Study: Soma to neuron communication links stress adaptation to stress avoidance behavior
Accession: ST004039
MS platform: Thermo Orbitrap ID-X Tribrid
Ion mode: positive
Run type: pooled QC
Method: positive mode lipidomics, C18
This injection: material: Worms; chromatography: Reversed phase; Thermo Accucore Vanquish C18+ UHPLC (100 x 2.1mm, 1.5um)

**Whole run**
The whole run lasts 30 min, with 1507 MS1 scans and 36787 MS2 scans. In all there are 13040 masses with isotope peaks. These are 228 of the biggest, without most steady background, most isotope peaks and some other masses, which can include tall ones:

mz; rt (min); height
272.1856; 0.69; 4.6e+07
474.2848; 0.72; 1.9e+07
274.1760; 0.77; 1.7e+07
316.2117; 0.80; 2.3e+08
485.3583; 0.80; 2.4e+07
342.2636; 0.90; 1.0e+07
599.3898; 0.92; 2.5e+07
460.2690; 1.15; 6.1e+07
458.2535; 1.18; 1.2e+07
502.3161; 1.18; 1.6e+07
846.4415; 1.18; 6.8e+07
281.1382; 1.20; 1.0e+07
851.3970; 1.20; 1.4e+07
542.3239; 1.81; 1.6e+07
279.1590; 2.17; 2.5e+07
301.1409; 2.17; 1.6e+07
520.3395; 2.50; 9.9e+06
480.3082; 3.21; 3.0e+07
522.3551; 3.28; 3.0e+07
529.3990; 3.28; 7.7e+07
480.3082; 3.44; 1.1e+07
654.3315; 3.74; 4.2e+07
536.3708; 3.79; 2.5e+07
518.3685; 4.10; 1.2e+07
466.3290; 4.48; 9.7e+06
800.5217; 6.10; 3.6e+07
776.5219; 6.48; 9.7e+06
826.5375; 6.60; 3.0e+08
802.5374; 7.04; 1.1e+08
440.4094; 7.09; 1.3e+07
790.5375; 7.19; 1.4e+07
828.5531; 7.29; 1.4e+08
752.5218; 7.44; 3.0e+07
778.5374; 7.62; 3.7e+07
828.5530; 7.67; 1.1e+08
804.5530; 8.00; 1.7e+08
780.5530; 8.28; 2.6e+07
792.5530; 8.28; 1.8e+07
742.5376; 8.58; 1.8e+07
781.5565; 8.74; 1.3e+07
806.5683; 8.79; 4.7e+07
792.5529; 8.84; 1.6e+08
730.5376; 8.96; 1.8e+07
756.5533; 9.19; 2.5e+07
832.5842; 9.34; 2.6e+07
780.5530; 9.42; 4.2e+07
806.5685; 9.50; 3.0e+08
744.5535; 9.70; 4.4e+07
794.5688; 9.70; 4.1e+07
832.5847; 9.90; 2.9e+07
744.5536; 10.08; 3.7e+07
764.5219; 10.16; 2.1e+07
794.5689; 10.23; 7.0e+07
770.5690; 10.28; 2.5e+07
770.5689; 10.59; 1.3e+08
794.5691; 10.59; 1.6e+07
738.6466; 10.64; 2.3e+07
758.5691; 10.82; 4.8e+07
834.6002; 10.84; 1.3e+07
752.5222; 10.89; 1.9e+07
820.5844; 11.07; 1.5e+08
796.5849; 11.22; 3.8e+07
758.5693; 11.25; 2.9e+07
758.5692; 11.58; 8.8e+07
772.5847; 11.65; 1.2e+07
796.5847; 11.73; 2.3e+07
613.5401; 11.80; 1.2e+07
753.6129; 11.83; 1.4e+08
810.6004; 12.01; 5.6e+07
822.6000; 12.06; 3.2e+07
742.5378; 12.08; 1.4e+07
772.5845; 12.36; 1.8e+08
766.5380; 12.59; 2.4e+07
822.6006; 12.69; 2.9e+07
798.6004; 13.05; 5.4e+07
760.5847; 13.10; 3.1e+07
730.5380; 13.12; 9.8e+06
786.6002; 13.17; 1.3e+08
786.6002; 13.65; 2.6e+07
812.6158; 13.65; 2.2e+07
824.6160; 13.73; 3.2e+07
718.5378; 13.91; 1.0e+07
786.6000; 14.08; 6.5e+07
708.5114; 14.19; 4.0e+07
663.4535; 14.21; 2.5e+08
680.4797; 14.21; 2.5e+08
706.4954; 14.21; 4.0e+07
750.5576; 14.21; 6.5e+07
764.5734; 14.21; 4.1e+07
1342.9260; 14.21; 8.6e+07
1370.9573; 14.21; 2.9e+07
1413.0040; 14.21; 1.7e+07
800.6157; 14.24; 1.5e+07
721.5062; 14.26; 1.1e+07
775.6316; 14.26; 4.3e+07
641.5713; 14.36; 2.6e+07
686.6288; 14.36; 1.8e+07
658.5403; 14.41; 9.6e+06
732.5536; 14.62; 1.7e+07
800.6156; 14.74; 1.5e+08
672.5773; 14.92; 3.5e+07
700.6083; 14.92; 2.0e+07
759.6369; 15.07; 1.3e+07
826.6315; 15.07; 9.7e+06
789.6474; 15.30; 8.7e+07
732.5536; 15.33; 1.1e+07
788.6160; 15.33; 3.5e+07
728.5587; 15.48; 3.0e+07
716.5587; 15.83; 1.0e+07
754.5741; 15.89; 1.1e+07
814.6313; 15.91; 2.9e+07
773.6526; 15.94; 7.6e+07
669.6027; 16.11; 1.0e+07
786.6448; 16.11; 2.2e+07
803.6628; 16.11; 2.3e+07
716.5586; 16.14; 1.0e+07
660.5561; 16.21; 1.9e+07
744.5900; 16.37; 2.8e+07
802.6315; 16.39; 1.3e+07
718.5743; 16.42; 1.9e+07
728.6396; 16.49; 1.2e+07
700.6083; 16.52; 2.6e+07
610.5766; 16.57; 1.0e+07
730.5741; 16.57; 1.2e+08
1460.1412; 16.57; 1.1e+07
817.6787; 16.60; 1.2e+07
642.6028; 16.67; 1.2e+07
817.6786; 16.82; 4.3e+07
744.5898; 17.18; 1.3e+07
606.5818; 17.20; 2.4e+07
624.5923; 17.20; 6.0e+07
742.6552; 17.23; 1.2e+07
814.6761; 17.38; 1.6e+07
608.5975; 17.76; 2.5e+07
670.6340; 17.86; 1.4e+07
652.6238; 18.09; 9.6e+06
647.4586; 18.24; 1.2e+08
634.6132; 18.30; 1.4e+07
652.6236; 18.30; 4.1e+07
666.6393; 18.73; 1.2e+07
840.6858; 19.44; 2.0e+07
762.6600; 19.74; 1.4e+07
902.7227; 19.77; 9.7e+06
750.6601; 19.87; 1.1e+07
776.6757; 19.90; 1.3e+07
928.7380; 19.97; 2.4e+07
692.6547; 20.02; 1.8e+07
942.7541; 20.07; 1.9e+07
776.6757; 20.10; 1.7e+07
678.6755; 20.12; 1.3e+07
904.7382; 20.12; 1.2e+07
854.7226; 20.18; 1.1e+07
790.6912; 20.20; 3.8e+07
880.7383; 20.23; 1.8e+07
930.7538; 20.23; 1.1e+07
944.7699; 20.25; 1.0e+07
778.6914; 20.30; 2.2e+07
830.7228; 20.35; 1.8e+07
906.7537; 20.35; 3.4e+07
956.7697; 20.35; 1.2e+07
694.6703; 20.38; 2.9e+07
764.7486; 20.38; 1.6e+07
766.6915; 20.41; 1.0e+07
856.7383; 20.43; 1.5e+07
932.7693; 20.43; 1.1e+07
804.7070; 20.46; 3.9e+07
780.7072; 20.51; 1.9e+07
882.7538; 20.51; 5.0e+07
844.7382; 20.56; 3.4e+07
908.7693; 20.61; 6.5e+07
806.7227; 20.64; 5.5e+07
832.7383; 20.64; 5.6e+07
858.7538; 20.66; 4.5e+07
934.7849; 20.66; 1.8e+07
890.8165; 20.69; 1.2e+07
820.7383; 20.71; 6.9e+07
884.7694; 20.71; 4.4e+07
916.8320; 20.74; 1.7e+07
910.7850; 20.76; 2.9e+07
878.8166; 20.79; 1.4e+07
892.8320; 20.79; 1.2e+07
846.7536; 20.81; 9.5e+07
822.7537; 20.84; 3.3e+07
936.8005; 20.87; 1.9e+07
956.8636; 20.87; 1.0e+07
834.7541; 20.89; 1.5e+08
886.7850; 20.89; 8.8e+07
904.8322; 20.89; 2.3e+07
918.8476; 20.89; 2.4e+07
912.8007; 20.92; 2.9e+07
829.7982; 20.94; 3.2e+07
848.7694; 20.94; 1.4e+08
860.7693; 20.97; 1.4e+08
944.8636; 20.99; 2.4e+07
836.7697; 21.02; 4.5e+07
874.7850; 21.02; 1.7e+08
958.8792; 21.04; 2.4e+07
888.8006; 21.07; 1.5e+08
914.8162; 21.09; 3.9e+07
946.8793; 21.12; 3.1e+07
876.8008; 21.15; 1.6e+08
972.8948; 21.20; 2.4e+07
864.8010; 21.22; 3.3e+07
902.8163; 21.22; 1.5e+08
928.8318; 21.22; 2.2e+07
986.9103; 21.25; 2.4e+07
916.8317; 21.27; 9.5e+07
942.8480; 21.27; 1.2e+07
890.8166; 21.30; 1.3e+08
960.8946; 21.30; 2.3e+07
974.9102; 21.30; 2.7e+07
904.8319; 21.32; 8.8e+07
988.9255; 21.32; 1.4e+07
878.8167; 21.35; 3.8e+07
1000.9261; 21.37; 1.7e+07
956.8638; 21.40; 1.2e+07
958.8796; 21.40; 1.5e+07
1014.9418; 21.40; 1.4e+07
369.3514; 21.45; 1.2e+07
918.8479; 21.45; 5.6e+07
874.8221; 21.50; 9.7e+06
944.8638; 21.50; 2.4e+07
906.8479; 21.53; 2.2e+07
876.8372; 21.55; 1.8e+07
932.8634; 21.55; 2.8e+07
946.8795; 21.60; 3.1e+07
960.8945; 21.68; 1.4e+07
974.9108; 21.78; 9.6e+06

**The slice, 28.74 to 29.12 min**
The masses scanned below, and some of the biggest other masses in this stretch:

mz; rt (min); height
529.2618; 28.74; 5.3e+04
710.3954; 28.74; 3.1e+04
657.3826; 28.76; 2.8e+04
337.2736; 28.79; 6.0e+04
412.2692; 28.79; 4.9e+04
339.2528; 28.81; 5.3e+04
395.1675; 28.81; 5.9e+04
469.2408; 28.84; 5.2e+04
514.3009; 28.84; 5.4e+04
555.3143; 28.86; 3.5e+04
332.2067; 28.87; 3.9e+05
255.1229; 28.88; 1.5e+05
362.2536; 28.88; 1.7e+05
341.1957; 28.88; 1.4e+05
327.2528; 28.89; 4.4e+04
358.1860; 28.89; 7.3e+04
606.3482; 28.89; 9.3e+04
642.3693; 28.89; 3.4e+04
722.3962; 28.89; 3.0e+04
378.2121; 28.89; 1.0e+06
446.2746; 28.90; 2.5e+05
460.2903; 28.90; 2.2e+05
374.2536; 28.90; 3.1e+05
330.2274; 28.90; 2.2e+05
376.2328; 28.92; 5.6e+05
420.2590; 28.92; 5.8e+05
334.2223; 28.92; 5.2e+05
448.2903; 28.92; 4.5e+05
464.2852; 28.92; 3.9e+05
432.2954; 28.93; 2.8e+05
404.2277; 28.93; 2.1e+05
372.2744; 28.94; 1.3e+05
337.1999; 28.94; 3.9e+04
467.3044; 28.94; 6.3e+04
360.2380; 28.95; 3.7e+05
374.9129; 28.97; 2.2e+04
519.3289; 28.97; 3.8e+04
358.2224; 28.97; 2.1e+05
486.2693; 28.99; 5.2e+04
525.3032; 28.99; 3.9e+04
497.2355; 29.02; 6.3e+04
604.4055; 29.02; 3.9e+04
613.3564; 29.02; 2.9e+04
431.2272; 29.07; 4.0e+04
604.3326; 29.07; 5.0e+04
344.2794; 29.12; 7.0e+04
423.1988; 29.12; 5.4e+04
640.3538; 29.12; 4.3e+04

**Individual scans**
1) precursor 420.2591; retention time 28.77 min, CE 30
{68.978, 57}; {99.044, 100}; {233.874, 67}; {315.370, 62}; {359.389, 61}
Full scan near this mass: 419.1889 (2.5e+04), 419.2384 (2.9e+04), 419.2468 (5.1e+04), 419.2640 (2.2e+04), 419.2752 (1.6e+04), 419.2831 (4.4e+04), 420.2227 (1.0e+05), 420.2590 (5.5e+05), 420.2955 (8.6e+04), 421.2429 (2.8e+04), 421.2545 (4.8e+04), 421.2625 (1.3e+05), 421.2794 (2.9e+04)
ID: Ion formula C20H38NO8+; adduct and structure open. A better scan would help confirm this. Some main peaks are unassigned, so the spectrum may be mixed.

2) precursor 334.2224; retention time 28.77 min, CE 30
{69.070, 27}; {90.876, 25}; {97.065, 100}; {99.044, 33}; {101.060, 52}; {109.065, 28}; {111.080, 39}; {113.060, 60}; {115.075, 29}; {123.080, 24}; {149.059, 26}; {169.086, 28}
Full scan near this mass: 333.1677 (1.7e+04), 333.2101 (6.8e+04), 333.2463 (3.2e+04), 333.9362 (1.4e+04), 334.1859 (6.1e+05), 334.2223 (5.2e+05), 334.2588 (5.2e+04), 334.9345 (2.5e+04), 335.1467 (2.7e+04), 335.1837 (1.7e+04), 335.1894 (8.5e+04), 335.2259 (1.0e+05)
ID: C16H32NO6+; most likely C16H28O6 as [M+NH4]+. No structure assigned. (p = 0.74) The spectrum may be mixed.
Peaks:
69.070 = C5H9+
97.065 = C6H9O+
99.044 = C5H7O2+
101.060 = C5H9O2+
109.065 = C7H9O+
111.080 = C7H11O+
113.060 = C6H9O2+
115.075 = C6H11O2+
123.080 = C8H11O+
149.059 = C9H9O2+
169.086 = C9H13O3+

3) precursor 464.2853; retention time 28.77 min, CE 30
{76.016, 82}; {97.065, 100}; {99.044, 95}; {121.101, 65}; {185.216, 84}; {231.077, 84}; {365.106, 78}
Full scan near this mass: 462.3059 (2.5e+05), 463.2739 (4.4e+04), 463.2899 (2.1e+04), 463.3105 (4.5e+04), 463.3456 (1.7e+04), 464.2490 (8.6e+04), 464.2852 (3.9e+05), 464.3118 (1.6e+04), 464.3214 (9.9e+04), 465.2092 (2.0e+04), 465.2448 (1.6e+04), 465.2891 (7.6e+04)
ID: C22H42NO9+; most likely C22H38O9 as [M+NH4]+. No structure assigned. A better scan would help confirm this. (p = 0.70).
Peaks:
97.065 = C6H9O+
99.044 = C5H7O2+
121.101 = C9H13+

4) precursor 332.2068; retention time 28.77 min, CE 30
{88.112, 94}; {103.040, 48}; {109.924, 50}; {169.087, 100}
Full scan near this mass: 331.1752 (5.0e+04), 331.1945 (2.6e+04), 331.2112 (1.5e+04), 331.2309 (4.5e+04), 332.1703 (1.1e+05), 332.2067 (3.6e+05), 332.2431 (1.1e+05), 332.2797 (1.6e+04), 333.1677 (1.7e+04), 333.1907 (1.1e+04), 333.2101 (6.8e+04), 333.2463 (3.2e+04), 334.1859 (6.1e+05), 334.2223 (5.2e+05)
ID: Tentative composition C16H30NO6+. A better scan would help confirm this.

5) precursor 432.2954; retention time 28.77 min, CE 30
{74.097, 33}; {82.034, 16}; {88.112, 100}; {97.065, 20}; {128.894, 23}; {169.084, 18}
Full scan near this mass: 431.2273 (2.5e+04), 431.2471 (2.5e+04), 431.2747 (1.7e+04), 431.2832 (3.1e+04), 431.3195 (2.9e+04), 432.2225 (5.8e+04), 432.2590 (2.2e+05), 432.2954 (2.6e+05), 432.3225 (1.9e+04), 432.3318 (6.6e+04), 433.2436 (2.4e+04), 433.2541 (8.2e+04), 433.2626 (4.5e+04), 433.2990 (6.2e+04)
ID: Tentative composition C22H42NO7+. A better scan would help confirm this. (p = 0.71) The spectrum may be mixed.
Peaks:
74.097 = C4H12N+
88.112 = C5H14N+
97.065 = C6H9O+

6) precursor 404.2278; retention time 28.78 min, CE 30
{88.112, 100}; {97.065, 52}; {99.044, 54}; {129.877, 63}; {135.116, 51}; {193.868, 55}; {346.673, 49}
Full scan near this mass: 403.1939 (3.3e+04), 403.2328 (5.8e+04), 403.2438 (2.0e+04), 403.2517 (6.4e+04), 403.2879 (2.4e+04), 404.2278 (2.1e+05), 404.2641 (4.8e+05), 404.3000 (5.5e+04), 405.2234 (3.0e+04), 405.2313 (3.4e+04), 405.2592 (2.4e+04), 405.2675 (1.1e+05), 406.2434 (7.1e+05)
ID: Tentative composition C19H34NO8+. A better scan would help confirm this. (p = 0.71) The spectrum may be mixed.
Peaks:
88.112 = C5H14N+
97.065 = C6H9O+
99.044 = C5H7O2+
135.116 = C10H15+

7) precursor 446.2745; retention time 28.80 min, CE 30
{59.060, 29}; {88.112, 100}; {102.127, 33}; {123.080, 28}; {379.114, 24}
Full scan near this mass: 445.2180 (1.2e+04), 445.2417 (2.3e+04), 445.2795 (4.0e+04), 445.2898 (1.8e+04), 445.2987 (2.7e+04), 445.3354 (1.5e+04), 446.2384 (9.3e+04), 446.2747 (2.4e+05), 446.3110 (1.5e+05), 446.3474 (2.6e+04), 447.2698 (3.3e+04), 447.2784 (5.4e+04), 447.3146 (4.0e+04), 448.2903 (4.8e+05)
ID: Tentative composition C22H40NO8+. A better scan would help confirm this. (p = 0.89) The spectrum may be mixed.
Peaks:
88.112 = C5H14N+
102.127 = C6H16N+
123.080 = C8H11O+

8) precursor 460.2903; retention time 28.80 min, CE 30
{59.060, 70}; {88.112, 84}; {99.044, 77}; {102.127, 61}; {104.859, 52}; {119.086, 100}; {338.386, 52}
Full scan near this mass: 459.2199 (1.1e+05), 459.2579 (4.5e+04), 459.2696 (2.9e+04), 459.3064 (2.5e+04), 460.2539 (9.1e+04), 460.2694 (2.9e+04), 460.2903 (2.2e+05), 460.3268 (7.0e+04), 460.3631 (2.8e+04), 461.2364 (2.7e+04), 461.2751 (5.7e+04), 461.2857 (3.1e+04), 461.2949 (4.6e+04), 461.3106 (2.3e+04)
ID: Tentative composition C23H42NO8+. A better scan would help confirm this. (p = 0.83) The spectrum may be mixed.
Peaks:
88.112 = C5H14N+
99.044 = C5H7O2+
102.127 = C6H16N+
119.086 = C9H11+

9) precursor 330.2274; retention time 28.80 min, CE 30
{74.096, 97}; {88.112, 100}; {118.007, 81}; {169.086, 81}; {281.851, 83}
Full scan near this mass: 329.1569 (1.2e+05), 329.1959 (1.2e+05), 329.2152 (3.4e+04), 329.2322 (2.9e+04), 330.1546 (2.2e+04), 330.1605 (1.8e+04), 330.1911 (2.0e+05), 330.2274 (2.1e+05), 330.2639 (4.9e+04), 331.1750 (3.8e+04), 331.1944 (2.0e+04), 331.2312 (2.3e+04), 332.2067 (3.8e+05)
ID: Tentative composition C17H32NO5+. (p = 0.68) The spectrum may be mixed.
Peaks:
74.096 = C4H12N+
88.112 = C5H14N+
169.086 = C9H13O3+

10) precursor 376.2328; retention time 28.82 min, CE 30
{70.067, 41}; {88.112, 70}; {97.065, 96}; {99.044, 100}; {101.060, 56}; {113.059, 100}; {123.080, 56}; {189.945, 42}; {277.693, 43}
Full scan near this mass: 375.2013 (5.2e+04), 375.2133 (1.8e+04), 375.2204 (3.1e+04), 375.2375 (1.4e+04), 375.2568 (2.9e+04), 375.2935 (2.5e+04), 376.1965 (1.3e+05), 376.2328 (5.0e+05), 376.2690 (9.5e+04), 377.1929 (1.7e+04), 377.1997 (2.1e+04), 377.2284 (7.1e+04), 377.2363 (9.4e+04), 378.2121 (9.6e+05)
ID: Tentative composition C18H34NO7+. (p = 0.67).
Peaks:
88.112 = C5H14N+
97.065 = C6H9O+
99.044 = C5H7O2+
101.060 = C5H9O2+
113.059 = C6H9O2+
123.080 = C8H11O+

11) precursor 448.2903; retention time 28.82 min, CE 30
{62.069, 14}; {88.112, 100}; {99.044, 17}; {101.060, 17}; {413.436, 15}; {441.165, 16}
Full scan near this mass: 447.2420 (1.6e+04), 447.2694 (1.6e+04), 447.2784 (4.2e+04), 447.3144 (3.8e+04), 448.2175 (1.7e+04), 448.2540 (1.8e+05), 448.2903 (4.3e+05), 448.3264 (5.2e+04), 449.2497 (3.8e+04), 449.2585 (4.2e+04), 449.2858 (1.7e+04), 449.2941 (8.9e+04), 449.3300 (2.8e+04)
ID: Formula candidates: C22H42NO8+ 0.62. Assuming C22H42NO8+: assigned ions: 101.060 C5H9O2+, 99.044 C5H7O2+. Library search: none.

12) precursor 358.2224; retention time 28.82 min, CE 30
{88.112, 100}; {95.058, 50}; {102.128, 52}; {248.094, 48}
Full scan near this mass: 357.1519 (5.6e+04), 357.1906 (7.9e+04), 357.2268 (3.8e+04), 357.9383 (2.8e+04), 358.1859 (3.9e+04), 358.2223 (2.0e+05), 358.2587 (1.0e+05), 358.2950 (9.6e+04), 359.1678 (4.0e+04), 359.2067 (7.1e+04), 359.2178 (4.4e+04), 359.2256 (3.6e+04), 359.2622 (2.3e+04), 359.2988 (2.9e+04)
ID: Tentative composition C18H32NO6+. A better scan would help confirm this. (p = 0.86) The spectrum may be mixed.
Peaks:
88.112 = C5H14N+
102.128 = C6H16N+

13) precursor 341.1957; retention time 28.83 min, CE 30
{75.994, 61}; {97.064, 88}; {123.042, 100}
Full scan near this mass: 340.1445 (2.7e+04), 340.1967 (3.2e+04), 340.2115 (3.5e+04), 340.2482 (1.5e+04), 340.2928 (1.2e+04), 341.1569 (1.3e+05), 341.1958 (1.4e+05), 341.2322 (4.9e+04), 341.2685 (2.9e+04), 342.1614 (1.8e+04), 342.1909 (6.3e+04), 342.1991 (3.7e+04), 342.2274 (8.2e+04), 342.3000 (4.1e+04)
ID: Tentative composition C18H29O6+. A better scan would help confirm this. (p = 0.79) The spectrum may be mixed.
Peaks:
97.064 = C6H9O+

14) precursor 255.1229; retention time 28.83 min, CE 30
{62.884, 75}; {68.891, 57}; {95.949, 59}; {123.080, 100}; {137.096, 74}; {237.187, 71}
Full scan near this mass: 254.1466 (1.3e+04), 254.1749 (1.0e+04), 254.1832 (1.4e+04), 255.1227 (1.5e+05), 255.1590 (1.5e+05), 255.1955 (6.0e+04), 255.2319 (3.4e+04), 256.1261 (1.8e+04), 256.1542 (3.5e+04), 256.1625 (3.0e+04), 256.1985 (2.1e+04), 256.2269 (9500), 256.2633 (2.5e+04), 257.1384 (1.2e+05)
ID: Tentative composition C13H19O5+. A better scan would help confirm this. Some main peaks are unassigned, so the spectrum may be mixed. The spectrum may be mixed.

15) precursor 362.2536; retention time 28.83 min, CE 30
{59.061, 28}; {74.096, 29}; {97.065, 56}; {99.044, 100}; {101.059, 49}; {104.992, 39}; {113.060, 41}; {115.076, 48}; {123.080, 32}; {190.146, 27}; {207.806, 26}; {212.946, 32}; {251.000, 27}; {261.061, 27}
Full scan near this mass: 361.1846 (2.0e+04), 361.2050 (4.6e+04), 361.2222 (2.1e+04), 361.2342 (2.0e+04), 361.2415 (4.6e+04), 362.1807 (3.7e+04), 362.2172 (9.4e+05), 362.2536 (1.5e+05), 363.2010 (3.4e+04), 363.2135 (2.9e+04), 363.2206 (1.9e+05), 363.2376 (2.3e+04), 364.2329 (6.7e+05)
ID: Ion formula C18H36NO6+; adduct and structure open. (p = 0.92).
Peaks:
74.096 = C4H12N+
97.065 = C6H9O+
99.044 = C5H7O2+
101.059 = C5H9O2+
113.060 = C6H9O2+
115.076 = C6H11O2+
123.080 = C8H11O+

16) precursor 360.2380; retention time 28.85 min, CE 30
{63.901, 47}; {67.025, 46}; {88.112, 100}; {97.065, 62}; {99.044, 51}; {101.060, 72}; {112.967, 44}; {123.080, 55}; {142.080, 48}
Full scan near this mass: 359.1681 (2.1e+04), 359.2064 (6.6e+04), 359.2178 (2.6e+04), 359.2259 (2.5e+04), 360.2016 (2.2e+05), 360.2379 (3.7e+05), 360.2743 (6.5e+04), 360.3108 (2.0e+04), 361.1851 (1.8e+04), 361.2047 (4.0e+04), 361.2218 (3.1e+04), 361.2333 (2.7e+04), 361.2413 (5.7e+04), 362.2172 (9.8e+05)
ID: Tentative composition C18H34NO6+. (p = 0.62).
Peaks:
88.112 = C5H14N+
97.065 = C6H9O+
99.044 = C5H7O2+
101.060 = C5H9O2+
123.080 = C8H11O+

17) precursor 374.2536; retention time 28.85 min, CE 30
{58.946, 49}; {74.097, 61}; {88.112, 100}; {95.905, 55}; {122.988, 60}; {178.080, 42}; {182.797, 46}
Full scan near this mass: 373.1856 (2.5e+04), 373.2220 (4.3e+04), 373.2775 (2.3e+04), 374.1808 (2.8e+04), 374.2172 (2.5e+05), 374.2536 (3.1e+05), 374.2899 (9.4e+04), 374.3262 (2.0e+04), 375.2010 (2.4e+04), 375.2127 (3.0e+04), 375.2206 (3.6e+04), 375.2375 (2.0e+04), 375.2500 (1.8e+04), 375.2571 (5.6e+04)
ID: Tentative composition C19H36NO6+. A better scan would help confirm this. Some main peaks are unassigned, so the spectrum may be mixed. The spectrum may be mixed.

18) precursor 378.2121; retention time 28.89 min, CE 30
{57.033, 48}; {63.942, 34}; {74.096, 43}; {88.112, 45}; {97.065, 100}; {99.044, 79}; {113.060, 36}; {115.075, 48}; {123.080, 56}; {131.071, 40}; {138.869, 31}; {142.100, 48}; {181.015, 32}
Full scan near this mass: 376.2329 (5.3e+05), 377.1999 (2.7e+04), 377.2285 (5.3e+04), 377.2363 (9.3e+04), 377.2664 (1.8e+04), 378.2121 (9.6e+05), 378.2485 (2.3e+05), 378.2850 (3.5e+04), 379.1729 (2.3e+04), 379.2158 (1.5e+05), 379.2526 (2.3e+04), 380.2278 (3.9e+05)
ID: Tentative composition C17H32NO8+. A better scan would help confirm this. (p = 0.89).
Peaks:
57.033 = C3H5O+
97.065 = C6H9O+
99.044 = C5H7O2+
113.060 = C6H9O2+
115.075 = C6H11O2+
123.080 = C8H11O+
131.071 = C6H11O3+

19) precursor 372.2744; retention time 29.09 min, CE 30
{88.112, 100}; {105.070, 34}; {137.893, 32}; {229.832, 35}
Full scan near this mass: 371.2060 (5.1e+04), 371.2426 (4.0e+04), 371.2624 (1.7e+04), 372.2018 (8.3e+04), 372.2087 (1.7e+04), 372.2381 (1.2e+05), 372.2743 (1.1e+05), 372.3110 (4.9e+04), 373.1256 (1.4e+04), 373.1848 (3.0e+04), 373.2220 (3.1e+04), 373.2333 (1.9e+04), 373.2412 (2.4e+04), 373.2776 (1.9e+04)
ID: Ion formula C20H38NO5+; adduct and structure open. (p = 0.95).
Peaks:
88.112 = C5H14N+
105.070 = C8H9+

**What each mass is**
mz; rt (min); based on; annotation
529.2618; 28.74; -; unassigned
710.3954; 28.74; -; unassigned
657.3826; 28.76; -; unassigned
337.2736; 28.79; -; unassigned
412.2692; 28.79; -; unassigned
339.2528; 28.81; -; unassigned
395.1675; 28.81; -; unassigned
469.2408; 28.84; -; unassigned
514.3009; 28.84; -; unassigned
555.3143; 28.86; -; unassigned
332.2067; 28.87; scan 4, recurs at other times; tentatively C16H30NO6+ (perhaps background, or a peak's tail)
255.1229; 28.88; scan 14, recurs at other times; tentatively C13H19O5+ (the spectrum may be mixed) (perhaps background, or a peak's tail)
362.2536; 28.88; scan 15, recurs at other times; C18H36NO6+ (perhaps background, or a peak's tail)
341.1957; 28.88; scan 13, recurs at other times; tentatively C18H29O6+ (the spectrum may be mixed) (perhaps background, or a peak's tail)
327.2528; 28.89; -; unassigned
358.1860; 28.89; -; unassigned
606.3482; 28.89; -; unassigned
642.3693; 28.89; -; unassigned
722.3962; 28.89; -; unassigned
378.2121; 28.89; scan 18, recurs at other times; tentatively C17H32NO8+ (perhaps background, or a peak's tail)
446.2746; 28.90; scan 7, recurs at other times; tentatively C22H40NO8+ (the spectrum may be mixed) (perhaps background, or a peak's tail)
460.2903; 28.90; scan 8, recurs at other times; tentatively C23H42NO8+ (the spectrum may be mixed) (perhaps background, or a peak's tail)
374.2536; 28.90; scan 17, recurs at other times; tentatively C19H36NO6+ (the spectrum may be mixed) (perhaps background, or a peak's tail)
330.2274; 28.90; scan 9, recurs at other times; tentatively C17H32NO5+ (the spectrum may be mixed) (perhaps background, or a peak's tail)
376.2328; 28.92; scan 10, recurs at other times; tentatively C18H34NO7+ (perhaps background, or a peak's tail)
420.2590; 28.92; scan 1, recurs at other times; probably C20H38NO8+ (the spectrum may be mixed) (perhaps background, or a peak's tail)
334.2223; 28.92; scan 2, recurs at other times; probably C16H28O6 [M+NH4]+ (the spectrum may be mixed) (perhaps background, or a peak's tail)
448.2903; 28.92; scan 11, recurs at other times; unassigned (perhaps background, or a peak's tail)
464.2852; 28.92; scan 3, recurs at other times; probably C22H38O9 [M+NH4]+ (perhaps background, or a peak's tail)
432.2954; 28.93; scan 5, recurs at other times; tentatively C22H42NO7+ (the spectrum may be mixed) (perhaps background, or a peak's tail)
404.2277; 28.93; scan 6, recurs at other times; tentatively C19H34NO8+ (the spectrum may be mixed) (perhaps background, or a peak's tail)
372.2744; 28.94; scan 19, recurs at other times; C20H38NO5+ (perhaps background, or a peak's tail)
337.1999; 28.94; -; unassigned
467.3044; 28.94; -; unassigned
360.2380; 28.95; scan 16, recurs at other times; tentatively C18H34NO6+ (perhaps background, or a peak's tail)
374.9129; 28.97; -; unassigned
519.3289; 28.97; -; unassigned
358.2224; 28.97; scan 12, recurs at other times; tentatively C18H32NO6+ (the spectrum may be mixed) (perhaps background, or a peak's tail)
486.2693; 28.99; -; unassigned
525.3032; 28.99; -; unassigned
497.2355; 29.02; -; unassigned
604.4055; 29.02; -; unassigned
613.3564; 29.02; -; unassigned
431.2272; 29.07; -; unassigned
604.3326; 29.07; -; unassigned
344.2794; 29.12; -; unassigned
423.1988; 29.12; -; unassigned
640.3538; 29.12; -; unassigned